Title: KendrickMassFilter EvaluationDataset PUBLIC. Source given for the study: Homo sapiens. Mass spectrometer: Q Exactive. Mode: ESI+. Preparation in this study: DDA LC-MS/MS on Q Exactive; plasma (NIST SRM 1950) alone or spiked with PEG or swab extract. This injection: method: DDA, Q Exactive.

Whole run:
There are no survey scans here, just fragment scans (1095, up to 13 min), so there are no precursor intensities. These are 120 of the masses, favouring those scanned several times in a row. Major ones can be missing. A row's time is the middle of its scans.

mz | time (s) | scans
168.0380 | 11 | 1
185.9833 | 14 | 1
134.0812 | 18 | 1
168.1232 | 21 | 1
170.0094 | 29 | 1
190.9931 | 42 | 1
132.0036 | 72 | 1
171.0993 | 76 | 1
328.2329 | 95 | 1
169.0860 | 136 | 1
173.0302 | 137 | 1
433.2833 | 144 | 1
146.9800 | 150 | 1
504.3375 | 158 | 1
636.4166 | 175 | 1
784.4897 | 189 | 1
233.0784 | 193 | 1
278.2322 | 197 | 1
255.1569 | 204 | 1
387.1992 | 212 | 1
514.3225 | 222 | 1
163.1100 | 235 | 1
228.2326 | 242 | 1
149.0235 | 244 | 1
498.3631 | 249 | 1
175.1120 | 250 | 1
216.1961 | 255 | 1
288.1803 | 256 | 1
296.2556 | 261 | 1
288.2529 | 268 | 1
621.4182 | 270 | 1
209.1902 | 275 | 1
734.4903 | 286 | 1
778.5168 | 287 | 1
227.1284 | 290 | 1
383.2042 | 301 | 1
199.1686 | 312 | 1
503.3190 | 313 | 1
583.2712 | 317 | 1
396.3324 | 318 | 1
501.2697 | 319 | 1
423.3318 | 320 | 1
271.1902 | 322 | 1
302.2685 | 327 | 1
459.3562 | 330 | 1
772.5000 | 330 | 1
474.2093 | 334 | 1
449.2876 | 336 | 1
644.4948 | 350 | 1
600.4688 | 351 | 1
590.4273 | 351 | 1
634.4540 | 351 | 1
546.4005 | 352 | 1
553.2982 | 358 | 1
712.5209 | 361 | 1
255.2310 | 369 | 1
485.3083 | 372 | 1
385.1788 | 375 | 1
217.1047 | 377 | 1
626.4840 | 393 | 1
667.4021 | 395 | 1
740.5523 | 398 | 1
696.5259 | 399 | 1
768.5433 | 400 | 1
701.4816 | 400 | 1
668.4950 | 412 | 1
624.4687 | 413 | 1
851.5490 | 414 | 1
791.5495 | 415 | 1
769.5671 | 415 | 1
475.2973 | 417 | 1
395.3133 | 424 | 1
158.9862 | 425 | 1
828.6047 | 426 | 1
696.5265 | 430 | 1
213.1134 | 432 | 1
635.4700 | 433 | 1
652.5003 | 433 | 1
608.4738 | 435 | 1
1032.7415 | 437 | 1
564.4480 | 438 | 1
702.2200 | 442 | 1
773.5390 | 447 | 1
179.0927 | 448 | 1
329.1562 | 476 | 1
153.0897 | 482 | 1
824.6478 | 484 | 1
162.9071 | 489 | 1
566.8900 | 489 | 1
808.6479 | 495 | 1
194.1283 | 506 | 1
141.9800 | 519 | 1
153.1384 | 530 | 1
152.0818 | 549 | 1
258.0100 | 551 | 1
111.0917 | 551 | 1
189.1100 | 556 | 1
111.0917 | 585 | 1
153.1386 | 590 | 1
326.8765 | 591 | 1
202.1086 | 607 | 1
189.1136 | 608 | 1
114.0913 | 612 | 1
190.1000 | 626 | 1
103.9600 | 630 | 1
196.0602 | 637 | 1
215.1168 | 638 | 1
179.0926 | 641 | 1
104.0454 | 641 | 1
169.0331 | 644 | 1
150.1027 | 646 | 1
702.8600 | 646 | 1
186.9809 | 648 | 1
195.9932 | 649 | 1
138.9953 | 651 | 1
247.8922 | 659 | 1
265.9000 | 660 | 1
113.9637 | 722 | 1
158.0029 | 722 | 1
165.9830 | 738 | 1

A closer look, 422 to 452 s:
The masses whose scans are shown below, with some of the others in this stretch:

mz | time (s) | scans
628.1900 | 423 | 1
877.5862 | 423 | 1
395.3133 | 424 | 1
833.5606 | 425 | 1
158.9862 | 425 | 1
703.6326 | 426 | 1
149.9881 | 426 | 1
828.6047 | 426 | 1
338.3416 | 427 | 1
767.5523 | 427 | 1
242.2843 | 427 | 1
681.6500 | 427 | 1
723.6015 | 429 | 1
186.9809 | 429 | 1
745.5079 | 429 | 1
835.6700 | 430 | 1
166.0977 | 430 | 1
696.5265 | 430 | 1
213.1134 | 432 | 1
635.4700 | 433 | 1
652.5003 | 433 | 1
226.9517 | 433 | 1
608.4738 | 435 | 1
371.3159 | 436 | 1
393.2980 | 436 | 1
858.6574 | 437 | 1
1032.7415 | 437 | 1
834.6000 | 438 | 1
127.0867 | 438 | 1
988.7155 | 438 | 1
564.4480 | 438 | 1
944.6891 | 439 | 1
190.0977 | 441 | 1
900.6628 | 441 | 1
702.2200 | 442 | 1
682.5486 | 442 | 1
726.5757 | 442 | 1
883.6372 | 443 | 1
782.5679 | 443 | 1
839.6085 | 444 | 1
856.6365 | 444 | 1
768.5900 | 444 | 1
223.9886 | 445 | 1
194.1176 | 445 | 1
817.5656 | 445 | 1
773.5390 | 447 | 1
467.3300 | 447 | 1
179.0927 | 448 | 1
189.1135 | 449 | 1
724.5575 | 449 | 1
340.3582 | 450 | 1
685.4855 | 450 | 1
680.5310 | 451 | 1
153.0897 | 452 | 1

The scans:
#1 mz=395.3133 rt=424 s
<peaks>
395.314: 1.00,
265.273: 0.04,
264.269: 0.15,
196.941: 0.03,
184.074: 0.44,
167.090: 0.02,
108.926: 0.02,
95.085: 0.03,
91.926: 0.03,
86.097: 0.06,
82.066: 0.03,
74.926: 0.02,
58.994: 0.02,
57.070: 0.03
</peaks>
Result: Low-mass fragments fit 95.085 C7H11+, 86.097 C5H12N+, 82.066 C5H8N+. No confident formula. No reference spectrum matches.

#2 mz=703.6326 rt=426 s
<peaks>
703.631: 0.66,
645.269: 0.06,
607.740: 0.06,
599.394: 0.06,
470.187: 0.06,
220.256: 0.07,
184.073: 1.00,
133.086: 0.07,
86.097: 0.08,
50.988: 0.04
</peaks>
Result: Low-mass fragments fit 133.086 C6H13O3+, 86.097 C5H12N+. No confident formula. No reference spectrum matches.

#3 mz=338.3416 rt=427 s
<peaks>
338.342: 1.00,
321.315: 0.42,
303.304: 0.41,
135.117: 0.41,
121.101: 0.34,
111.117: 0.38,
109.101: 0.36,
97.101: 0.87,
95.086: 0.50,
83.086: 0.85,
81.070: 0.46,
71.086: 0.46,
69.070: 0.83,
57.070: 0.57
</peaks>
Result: [M+H]+ of FA 22:1 amide, C22H43NO; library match, given at the level the spectrum supports. (fatty acid amide).
Peak formulas, by exact mass:
57.070: C4H9+
69.070: C5H9+
71.086: C5H11+
81.070: C6H9+
83.086: C6H11+
95.086: C7H11+
97.101: C7H13+
109.101: C8H13+
111.117: C8H15+
121.101: C9H13+
135.117: C10H15+
303.304: C22H39+ (H2O + NH3 lost)
321.315: C22H41O+ (NH3 lost)
338.342: C22H44NO+ (precursor)

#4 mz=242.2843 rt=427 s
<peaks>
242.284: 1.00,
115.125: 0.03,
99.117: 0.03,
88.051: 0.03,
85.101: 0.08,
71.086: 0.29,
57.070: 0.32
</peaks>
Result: Ion formula C16H36N+; adduct and structure open. Class: Organonitrogen compounds.
Peak formulas, by exact mass:
57.070: C4H9+
71.086: C5H11+
85.101: C6H13+
99.117: C7H15+
242.284: C16H36N+ (precursor)

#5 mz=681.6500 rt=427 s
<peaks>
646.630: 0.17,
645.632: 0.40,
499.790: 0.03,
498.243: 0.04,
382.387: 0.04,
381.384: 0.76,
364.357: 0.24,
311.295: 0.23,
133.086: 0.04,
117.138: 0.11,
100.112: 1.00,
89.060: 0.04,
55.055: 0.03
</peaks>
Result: Tentatively CCCCCCC(O)CCCCCCCCCCC(=O)NCCCCCCNC(=O)CCCCCCCCCCC(O)CCCCCC or a related isomer (C42H84N2O4, [M+H]+). Class: Fatty Acyls.
Peak formulas, by exact mass:
100.112: C6H14N+
117.138: C6H17N2+
311.295: C20H39O2+
364.357: C24H46NO+
381.384: C24H49N2O+
645.632: C42H81N2O2+ (2 H2O lost)

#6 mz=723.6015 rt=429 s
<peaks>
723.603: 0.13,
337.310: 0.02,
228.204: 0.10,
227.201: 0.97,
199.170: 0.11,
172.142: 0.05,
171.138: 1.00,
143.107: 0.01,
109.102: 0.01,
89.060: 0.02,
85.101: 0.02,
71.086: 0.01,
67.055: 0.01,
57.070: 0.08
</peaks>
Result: Low-mass fragments fit 171.138 C10H19O2+. Candidate ion formulas, none certain: C39H84N2O7P+, score 0.19; C46H79N2O4+, score 0.09. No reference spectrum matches.

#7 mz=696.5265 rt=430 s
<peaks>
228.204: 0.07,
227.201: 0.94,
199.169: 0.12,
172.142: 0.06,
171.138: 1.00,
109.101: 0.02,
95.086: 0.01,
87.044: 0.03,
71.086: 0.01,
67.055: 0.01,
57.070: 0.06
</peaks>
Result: Tentatively CCCCCCCCCCCC(=O)OCCOCCOCCOCCOCCOCCOCCOCCOC(=O)CCCCCCC or a related isomer (C36H70O11, [M+NH4]+). Class: Fatty Acyls.
Peak formulas, by exact mass:
57.070: C4H9+
171.138: C10H19O2+
199.169: C12H23O2+
227.201: C14H27O2+

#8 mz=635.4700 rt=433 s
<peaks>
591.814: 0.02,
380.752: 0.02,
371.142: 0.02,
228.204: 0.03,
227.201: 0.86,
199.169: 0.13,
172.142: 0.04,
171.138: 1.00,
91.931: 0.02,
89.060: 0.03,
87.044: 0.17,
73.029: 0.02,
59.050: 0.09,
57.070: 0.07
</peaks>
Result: Best ion formula, uncertain: C34H67O10+.
Candidates for C34H66O10 [M+H]+, with the chance of each:
CCCCCCCCCCCC(=O)OCCOCCOCCOCCOCCOCCOCCOC(=O)CCCCCCC (0.44)
other (0.56)
Peak formulas, by exact mass:
57.070: C4H9+
59.050: C3H7O+
87.044: C4H7O2+
171.138: C10H19O2+
199.169: C12H23O2+
227.201: C14H27O2+

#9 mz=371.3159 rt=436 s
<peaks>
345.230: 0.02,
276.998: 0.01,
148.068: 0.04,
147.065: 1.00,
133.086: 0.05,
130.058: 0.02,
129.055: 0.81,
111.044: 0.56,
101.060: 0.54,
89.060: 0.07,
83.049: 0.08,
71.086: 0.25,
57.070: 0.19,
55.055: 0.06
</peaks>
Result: [M+H]+ of Di(2-ethylhexyl) adipate (C22H42O4); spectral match. C(CC)CC(CC)COC(=O)CCCCC(=O)OCC(CC)CCCC. Compound class: Lipids and lipid-like molecules > Fatty Acyls.
Peak formulas, by exact mass:
55.055: C4H7+
57.070: C4H9+ from *CCCC
71.086: C5H11+
83.049: C5H7O+
101.060: C5H9O2+
111.044: C6H7O2+
129.055: C6H9O3+
147.065: C6H11O4+

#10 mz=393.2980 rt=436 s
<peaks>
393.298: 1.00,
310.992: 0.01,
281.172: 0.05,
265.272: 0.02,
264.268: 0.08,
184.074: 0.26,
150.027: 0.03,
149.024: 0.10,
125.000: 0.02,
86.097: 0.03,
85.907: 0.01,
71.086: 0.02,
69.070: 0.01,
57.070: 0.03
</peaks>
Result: Elutes with scan 9, and together they fit one molecule, C22H42O4, as [M+H]+ there and [M+Na]+ here. Without that clue: Low-mass fragments fit 86.097 C5H12N+, 71.086 C5H11+. No confident formula. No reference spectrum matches.

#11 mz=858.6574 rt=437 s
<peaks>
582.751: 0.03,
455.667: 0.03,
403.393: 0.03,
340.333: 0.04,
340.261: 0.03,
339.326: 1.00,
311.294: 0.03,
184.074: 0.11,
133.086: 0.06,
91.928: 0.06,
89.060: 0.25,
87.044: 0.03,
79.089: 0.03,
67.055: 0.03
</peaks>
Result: Low-mass fragments fit 133.086 C6H13O3+, 89.060 C4H9O2+. Often a marker: 89.060 (polyethylene glycol unit); isomers are possible. No confident formula. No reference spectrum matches.

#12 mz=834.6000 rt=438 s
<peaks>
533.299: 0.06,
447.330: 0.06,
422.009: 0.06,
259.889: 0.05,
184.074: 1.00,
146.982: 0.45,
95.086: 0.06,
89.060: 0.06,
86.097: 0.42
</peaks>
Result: Low-mass fragments fit 95.086 C7H11+, 89.060 C4H9O2+, 86.097 C5H12N+. No confident formula. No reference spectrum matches.

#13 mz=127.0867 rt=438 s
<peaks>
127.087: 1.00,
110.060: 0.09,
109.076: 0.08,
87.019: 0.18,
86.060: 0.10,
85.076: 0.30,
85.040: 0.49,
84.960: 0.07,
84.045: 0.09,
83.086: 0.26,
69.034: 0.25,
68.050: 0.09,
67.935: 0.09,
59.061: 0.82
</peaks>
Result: Ion formula C6H11N2O+; adduct and structure open.
Peak formulas, by exact mass:
59.061: C2H7N2+ (C4H4O lost)
68.050: C4H6N+ (C2H5NO lost)
69.034: C4H5O+ (C2H6N2 lost)
84.045: C4H6NO+ (C2H5N lost)
85.040: C3H5N2O+ (C3H6 lost)
85.076: C4H9N2+ (C2H2O lost)
86.060: C4H8NO+ (C2H3N lost)
109.076: C6H9N2+ (H2O lost)
110.060: C6H8NO+ (NH3 lost)
127.087: C6H11N2O+ (precursor)

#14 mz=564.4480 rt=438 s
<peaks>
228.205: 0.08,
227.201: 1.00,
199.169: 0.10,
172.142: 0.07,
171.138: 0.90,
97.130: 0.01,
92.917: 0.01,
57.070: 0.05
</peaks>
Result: [M+NH4]+ of C30H58O8; probably CCCCCCCCCCCC(=O)OCCOCCOCCOCCOCCOC(=O)CCCCCCC or a near isomer. Class: Glycerolipids.
Peak formulas, by exact mass:
57.070: C4H9+
171.138: C10H19O2+
199.169: C12H23O2+
227.201: C14H27O2+

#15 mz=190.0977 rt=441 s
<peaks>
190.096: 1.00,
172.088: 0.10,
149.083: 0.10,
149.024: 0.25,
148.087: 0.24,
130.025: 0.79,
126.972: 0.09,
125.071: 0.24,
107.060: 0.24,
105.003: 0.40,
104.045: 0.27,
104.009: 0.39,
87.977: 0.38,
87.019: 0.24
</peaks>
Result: Neutral losses: H2O to 172.088, C2H2O to 148.087. Low-mass fragments fit 172.088 C10H10N3+, 149.083 C7H9N4+, 148.087 C8H10N3+, 107.060 C6H7N2+. No confident formula. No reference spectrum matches.

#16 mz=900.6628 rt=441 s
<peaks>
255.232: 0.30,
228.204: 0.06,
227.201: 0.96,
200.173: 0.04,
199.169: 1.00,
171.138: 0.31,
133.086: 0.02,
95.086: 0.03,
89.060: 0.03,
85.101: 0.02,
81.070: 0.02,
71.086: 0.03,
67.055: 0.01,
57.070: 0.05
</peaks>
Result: Likely formula C46H90O15 ([M+NH4]+, ion C46H94NO15+). Class: Glycerolipids.
Candidates for C46H90O15 [M+NH4]+, with the chance of each:
CCCCCCCCCCCC(=O)OCCOCCOCCOCCOCCOCCOCCOCCOCCOCCOCCOCCOC(=O)CCCCCCCCC (0.48)
CCCCCCCCCCCCCC(=O)OCCOCCOCCOCCOCCOCCOCCOCCOCCOCCOCCOCCOC(=O)CCCCCCC (in silico) (0.08)
other (0.44)
Peak formulas, by exact mass:
57.070: C4H9+
171.138: C10H19O2+
199.169: C12H23O2+
227.201: C14H27O2+
255.232: C16H31O2+

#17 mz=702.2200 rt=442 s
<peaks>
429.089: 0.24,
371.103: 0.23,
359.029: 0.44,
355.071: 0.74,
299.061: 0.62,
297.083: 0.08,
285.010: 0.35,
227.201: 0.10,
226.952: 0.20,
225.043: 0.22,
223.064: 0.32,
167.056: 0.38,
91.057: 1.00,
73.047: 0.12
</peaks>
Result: Likely siloxane background ion.

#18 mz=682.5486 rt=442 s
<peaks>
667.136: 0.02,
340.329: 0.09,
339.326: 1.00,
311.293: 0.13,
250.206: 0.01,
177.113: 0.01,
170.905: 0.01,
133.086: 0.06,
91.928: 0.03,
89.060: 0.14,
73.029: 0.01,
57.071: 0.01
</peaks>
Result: Likely formula C36H72O10 ([M+NH4]+, ion C36H76NO10+).
Candidates for C36H72O10 [M+NH4]+, with the chance of each:
CCCCCCCCCCCCCCCCCCCC(=O)OCCOCCOCCOCCOCCOCCOCCOCCO (in silico) (0.18)
CCCCCCCCC=CCCCCCCCCOCCOCCOCCOCCOCCOCCOCCOCCOCCO (0.05)
other (0.77)
Peak formulas, by exact mass:
339.326: C22H43O2+

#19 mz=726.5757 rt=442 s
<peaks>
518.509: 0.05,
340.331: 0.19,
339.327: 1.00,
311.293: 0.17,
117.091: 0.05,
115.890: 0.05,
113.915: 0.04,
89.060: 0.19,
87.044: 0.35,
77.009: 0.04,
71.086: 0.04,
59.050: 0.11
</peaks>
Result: Low-mass fragments fit 117.091 C6H13O2+, 89.060 C4H9O2+, 87.044 C4H7O2+. Often a marker: 89.060 (polyethylene glycol unit); isomers are possible. No confident formula. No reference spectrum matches.

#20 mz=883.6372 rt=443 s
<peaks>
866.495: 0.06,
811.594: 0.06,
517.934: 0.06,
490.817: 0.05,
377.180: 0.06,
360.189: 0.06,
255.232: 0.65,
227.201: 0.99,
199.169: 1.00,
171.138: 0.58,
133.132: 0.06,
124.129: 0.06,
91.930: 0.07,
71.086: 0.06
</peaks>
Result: Comes out with scan 16, and together they fit one molecule, C46H90O15, as [M+NH4]+ there and [M+H]+ here. From this scan alone: Low-mass fragments fit 171.138 C10H19O2+, 71.086 C5H11+. No confident formula. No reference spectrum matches.

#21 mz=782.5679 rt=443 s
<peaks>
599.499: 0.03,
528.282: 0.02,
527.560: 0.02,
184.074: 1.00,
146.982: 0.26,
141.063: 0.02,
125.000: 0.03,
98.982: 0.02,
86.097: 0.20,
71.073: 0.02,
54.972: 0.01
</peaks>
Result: Ion formula C42H82NNaO8P+; adduct and structure open. Class: Glycerophospholipids.
Peak formulas, by exact mass:
86.097: C5H12N+
146.982: C2H5NaO4P+

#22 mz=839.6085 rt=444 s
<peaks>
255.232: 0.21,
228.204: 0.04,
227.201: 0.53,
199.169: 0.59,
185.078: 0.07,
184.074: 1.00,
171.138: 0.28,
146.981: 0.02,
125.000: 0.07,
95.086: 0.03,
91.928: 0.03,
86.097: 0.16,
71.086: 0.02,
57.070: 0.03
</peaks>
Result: Low-mass fragments fit 171.138 C10H19O2+, 86.097 C5H12N+. No confident formula. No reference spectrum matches.

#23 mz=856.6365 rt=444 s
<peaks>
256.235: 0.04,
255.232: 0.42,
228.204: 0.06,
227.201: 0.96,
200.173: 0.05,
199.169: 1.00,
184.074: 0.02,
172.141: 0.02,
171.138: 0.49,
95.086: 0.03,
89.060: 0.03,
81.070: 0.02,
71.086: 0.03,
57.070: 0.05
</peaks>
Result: Likely formula C44H86O14 ([M+NH4]+, ion C44H90NO14+).
Candidates for C44H86O14 [M+NH4]+, with the chance of each:
CCCCCCCCCCCC(=O)OCCOCCOCCOCCOCCOCCOCCOCCOCCOCCOCCOC(=O)CCCCCCCCC (0.25)
CCCCCCCCCCCCCC(=O)OCCOCCOCCOCCOCCOCCOCCOCCOCCOCCOCCOC(=O)CCCCCCC (in silico) (0.16)
other (0.59)
Peak formulas, by exact mass:
57.070: C4H9+
171.138: C10H19O2+
199.169: C12H23O2+
227.201: C14H27O2+
255.232: C16H31O2+

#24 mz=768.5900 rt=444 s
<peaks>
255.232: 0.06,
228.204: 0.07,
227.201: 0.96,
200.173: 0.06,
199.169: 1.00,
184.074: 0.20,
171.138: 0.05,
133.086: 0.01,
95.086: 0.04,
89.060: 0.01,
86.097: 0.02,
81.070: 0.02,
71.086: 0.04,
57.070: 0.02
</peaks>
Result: Best ion formula, uncertain: C44H83NO7P+. Class: Glycerophospholipids. This scan alone may not settle the call.
Peak formulas, by exact mass:
171.138: C10H19O2+
184.074: C5H15NO4P+
199.169: C12H23O2+
227.201: C14H27O2+
255.232: C16H31O2+

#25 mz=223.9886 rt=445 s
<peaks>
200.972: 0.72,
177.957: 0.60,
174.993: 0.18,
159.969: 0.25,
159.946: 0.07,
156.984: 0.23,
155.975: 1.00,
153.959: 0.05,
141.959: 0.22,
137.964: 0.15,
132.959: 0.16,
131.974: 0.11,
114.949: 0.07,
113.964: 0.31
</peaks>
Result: Likely inorganic or metal-containing ion.

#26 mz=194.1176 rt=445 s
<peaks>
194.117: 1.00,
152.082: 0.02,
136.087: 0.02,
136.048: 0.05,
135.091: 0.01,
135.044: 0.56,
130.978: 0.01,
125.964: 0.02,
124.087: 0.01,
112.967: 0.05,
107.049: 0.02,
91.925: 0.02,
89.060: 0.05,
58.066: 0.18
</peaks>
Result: Ion formula C11H16NO2+; adduct and structure open.
Candidates for C11H16NO2 [M]+, with the chance of each:
(4-carboxyphenyl)methyl-trimethylazanium, C[N+](C)(C)Cc1ccc(C(=O)O)cc1 (0.36)
other (0.64)
Peak formulas, by exact mass:
58.066: C3H8N+
135.044: C8H7O2+ (C3H9N lost)
194.117: C11H16NO2+ (precursor)

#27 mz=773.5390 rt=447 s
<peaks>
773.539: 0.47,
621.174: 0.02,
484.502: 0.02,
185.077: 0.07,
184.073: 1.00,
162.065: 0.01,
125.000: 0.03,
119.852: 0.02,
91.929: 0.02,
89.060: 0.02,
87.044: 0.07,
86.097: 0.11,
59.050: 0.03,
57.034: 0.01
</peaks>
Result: Low-mass fragments fit 87.044 C4H7O2+, 86.097 C5H12N+. No confident formula. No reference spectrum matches.

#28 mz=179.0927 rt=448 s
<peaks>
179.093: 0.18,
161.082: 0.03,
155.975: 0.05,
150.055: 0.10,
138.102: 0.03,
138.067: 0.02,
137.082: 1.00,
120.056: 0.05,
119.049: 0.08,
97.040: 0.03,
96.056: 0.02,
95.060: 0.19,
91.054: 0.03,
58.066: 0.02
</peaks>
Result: Ion formula C8H11N4O+; adduct and structure open.
Peak formulas, by exact mass:
95.060: C5H7N2+ (C3H4N2O lost)
120.056: C6H6N3+ (C2H5NO lost)
137.082: C6H9N4+ (C2H2O lost)
179.093: C8H11N4O+ (precursor)

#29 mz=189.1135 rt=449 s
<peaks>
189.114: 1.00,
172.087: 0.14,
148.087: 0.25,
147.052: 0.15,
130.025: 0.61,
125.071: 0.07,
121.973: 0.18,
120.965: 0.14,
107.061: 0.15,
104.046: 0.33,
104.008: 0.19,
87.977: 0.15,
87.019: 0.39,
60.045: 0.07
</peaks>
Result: Best ion formula, uncertain: C10H13N4+. Some main peaks are unassigned, so the spectrum may be mixed.

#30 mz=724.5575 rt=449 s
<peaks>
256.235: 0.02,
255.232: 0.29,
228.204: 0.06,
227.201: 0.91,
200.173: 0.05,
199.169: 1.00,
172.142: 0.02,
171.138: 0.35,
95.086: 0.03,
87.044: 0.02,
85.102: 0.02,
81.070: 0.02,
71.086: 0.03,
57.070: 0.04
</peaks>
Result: Likely formula C38H74O11 ([M+NH4]+, ion C38H78NO11+). Class: Glycerolipids.
Candidates for C38H74O11 [M+NH4]+, with the chance of each:
CCCCCCCCCCCC(=O)OCCOCCOCCOCCOCCOCCOCCOCCOC(=O)CCCCCCCCC (0.48)
CCCCCCCCCCCCCC(=O)OCCOCCOCCOCCOCCOCCOCCOCCOC(=O)CCCCCCC (in silico) (0.06)
other (0.46)
Peak formulas, by exact mass:
57.070: C4H9+
171.138: C10H19O2+
199.169: C12H23O2+
227.201: C14H27O2+
255.232: C16H31O2+

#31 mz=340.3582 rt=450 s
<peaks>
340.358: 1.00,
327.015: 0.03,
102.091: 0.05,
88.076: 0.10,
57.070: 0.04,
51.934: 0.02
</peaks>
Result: Best ion formula, uncertain: C22H46NO+.
Candidates, with the chance of each:
Stearyldiethanolamine, CCCCCCCCCCCCCCCCCCN(CCO)CCO as [M+H-H2O]+ (0.09)
4-octadecylmorpholine, CCCCCCCCCCCCCCCCCCN1CCOCC1 as [M+H]+ (0.05)
Docosanamide, CCCCCCCCCCCCCCCCCCCCCC(N)=O as [M+H]+ (0.05)
other (0.81)
Peak formulas, by exact mass:
57.070: C4H9+
88.076: C4H10NO+
102.091: C5H12NO+
340.358: C22H46NO+ (precursor)

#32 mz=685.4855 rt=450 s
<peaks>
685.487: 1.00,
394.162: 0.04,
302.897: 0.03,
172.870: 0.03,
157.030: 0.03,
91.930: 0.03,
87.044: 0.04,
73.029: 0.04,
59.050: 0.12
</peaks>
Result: Likely formula C36H70O10 ([M+Na]+, ion C36H70NaO10+). Class: Fatty Acyls. Another ion of the same compound would help confirm this.
Peak formulas, by exact mass:
59.050: C3H7O+
73.029: C3H5O2+
87.044: C4H7O2+
685.487: C36H70NaO10+ (precursor)

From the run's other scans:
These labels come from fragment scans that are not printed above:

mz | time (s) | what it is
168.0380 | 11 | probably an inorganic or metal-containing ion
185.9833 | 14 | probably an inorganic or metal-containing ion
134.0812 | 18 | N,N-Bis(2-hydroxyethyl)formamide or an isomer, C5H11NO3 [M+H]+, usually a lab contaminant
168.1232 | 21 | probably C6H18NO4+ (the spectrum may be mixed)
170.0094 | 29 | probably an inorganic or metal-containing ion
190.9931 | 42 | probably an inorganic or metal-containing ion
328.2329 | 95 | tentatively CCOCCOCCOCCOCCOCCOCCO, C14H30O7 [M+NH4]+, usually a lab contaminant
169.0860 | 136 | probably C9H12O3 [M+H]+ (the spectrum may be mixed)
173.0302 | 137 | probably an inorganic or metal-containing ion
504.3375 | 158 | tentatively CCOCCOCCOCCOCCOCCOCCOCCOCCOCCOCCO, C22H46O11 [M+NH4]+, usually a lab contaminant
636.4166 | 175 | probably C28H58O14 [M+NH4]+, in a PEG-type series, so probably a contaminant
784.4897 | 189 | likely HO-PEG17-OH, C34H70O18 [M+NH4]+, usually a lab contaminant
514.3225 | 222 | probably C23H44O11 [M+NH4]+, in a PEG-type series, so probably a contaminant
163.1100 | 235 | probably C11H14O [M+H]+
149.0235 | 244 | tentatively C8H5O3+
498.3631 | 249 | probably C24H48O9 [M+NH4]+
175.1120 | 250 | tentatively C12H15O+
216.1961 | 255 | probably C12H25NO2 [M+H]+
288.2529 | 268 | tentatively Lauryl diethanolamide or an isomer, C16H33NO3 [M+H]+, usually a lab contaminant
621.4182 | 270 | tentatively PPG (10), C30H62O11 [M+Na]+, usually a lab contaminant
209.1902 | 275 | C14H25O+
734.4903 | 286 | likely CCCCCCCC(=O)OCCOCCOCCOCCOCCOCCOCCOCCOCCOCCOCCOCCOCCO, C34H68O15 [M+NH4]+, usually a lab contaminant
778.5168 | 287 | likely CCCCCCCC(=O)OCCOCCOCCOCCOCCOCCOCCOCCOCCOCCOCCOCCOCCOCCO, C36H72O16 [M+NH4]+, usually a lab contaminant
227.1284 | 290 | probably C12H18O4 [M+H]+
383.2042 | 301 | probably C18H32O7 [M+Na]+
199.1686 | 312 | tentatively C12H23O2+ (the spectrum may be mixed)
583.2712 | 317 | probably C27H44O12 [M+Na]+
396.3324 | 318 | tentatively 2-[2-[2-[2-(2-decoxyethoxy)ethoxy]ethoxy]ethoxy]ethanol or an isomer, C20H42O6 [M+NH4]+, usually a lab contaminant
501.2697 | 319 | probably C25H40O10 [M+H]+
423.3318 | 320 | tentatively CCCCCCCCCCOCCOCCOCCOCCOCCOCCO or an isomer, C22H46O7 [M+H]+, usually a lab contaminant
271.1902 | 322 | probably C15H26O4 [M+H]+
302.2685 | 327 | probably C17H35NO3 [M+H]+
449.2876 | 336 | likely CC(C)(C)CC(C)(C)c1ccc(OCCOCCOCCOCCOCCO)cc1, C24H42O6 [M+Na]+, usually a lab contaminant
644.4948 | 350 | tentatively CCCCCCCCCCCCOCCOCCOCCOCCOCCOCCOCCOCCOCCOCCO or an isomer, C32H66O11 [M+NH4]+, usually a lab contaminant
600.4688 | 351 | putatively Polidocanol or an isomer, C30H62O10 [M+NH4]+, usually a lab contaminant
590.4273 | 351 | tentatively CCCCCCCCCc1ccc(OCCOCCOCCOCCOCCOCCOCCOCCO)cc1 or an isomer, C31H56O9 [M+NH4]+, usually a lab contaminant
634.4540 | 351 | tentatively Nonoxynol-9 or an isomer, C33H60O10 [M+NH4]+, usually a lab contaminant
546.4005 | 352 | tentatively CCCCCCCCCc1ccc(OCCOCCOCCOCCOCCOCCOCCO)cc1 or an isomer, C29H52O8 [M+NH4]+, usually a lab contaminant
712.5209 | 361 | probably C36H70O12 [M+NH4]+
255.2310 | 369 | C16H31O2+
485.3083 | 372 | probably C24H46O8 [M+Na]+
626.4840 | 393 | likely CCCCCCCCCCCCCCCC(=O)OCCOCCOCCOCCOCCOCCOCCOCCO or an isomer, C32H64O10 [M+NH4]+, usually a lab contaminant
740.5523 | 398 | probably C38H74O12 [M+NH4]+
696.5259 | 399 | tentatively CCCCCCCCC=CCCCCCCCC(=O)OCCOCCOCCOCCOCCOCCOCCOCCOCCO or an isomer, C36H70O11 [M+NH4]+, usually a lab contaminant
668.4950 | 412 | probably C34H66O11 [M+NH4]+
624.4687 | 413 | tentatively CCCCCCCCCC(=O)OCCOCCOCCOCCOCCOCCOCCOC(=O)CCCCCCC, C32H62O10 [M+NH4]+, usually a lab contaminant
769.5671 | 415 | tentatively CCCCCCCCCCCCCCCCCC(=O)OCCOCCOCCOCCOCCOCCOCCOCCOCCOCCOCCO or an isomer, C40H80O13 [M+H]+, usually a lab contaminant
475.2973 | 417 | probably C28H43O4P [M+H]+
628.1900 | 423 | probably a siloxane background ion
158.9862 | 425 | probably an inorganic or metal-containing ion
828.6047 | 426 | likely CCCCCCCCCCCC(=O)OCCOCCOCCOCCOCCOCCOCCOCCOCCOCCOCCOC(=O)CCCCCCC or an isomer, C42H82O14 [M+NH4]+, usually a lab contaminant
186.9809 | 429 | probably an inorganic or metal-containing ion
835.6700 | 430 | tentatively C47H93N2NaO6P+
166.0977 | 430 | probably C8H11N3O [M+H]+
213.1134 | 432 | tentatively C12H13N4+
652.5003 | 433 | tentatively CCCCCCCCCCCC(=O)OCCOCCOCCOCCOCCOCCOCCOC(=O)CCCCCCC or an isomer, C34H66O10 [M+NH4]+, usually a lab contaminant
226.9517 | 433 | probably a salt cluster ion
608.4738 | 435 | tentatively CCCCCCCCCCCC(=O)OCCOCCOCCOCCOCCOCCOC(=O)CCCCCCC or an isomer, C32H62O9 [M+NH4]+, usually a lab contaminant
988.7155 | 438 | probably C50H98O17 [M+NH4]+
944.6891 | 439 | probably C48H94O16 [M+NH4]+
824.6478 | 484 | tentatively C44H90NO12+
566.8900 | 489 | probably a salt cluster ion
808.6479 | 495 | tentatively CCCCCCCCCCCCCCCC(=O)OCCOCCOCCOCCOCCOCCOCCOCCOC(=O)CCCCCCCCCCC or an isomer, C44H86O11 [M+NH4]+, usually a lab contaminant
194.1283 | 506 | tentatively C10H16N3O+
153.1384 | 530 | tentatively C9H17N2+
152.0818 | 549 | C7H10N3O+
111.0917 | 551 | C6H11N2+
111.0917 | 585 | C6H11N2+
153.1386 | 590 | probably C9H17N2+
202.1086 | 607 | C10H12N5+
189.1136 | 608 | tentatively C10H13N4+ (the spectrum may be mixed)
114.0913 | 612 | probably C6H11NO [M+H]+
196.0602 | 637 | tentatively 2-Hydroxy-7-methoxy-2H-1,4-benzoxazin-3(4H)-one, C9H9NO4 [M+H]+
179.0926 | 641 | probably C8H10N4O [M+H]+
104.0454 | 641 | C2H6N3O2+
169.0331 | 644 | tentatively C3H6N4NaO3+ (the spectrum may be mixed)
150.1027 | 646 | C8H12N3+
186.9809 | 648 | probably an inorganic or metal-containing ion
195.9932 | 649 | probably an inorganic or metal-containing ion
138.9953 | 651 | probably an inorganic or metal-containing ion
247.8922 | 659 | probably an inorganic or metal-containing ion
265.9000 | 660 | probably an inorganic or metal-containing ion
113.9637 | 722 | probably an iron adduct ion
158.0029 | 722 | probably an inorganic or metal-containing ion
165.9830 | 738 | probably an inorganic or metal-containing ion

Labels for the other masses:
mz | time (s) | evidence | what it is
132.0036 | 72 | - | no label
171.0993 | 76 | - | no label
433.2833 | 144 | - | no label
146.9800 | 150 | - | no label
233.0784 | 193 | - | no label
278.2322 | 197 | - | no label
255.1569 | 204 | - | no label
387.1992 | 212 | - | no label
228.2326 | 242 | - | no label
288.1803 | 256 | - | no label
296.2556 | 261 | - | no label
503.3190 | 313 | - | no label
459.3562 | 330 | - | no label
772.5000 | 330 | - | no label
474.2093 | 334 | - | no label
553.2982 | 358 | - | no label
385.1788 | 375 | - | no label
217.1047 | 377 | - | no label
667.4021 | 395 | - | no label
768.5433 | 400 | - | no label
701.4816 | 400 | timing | probably [M+Na]+ of the molecule that gives 696.5259 (C36H70O11), usually a lab contaminant
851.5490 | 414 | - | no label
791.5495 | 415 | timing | probably [M+Na]+ of the molecule that gives 769.5671 (C40H80O13), usually a lab contaminant
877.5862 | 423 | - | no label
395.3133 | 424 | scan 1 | no label
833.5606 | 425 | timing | probably [M+Na]+ of the molecule that gives 828.6047 (C42H82O14), usually a lab contaminant
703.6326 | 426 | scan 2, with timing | probably [M+Na]+ of the molecule that gives 681.6500 (C42H84N2O4), usually a lab contaminant
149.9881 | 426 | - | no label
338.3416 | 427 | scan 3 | putatively FA 22:1 amide, C22H43NO [M+H]+, usually a lab contaminant
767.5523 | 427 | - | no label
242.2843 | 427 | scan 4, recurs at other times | C16H36N+ (perhaps background, or a peak's tail)
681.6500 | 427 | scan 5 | tentatively CCCCCCC(O)CCCCCCCCCCC(=O)NCCCCCCNC(=O)CCCCCCCCCCC(O)CCCCCC or an isomer, C42H84N2O4 [M+H]+, usually a lab contaminant
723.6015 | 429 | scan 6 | no label
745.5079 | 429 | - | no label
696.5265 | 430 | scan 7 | tentatively CCCCCCCCCCCC(=O)OCCOCCOCCOCCOCCOCCOCCOCCOC(=O)CCCCCCC or an isomer, C36H70O11 [M+NH4]+, usually a lab contaminant
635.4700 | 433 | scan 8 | tentatively C34H67O10+
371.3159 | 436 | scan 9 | putatively Di(2-ethylhexyl) adipate, C22H42O4 [M+H]+, usually a lab contaminant
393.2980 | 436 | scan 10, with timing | probably [M+Na]+ of the molecule that gives 371.3159 (putatively Di(2-ethylhexyl) adipate), usually a lab contaminant
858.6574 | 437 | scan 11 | no label
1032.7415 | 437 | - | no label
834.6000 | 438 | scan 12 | no label
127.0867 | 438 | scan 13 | C6H11N2O+
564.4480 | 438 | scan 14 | likely CCCCCCCCCCCC(=O)OCCOCCOCCOCCOCCOC(=O)CCCCCCC or an isomer, C30H58O8 [M+NH4]+, usually a lab contaminant
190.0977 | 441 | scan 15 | no label
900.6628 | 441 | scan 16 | probably C46H90O15 [M+NH4]+
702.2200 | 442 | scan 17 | probably a siloxane background ion
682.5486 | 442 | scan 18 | probably C36H72O10 [M+NH4]+
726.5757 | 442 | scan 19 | no label
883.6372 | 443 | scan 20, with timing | probably [M+H]+ of the molecule that gives 900.6628 (C46H90O15)
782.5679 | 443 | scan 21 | C42H82NNaO8P+
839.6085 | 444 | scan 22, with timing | probably [M+H]+ of the molecule that gives 856.6365 (C44H86O14)
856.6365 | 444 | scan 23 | probably C44H86O14 [M+NH4]+
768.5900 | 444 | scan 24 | tentatively C44H83NO7P+
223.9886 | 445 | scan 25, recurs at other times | probably an inorganic or metal-containing ion (perhaps background, or a peak's tail)
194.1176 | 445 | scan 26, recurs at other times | C11H16NO2+ (perhaps background, or a peak's tail)
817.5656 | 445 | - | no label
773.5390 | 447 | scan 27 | no label
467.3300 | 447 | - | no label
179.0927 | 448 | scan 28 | C8H11N4O+
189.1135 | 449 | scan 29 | tentatively C10H13N4+ (the spectrum may be mixed)
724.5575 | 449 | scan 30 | probably C38H74O11 [M+NH4]+
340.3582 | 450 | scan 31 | tentatively C22H46NO+
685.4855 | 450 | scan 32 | probably C36H70O10 [M+Na]+
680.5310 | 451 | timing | probably [M+NH4]+ of the molecule that gives 685.4855 (C36H70O10)
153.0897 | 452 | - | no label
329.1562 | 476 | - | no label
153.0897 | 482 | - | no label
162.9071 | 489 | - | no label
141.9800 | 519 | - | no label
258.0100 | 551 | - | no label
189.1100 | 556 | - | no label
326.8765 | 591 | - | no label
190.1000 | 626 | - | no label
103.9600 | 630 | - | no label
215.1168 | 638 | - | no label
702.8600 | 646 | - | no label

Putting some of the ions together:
- At 399 s, 2 masses probably come from one molecule, tentatively CCCCCCCCC=CCCCCCCCC(=O)OCCOCCOCCOCCOCCOCCOCCOCCOCCO or an isomer (C36H70O11), usually a lab contaminant: 696.5259 [M+NH4]+ and 701.4816 [M+Na]+.
- At 415 s, 2 masses probably come from one molecule, tentatively CCCCCCCCCCCCCCCCCC(=O)OCCOCCOCCOCCOCCOCCOCCOCCOCCOCCOCCO or an isomer (C40H80O13), usually a lab contaminant: 769.5671 [M+H]+ and 791.5495 [M+Na]+.
- At 426 s, 2 masses probably come from one molecule, likely CCCCCCCCCCCC(=O)OCCOCCOCCOCCOCCOCCOCCOCCOCCOCCOCCOC(=O)CCCCCCC or an isomer (C42H82O14), usually a lab contaminant: 828.6047 [M+NH4]+ and 833.5606 [M+Na]+.
- At 427 s, 2 masses probably come from one molecule, tentatively CCCCCCC(O)CCCCCCCCCCC(=O)NCCCCCCNC(=O)CCCCCCCCCCC(O)CCCCCC or an isomer (C42H84N2O4), usually a lab contaminant: 681.6500 [M+H]+ and 703.6326 [M+Na]+.
- At 436 s, 2 masses probably come from one molecule, putatively Di(2-ethylhexyl) adipate (C22H42O4), usually a lab contaminant: 371.3159 [M+H]+ and 393.2980 [M+Na]+.
- At 441 s, 2 masses probably come from one molecule, C46H90O15: 900.6628 [M+NH4]+ and 883.6372 [M+H]+.
- At 444 s, 2 masses probably come from one molecule, C44H86O14: 856.6365 [M+NH4]+ and 839.6085 [M+H]+.
- At 450 s, 2 masses probably come from one molecule, C36H70O10: 685.4855 [M+Na]+ and 680.5310 [M+NH4]+.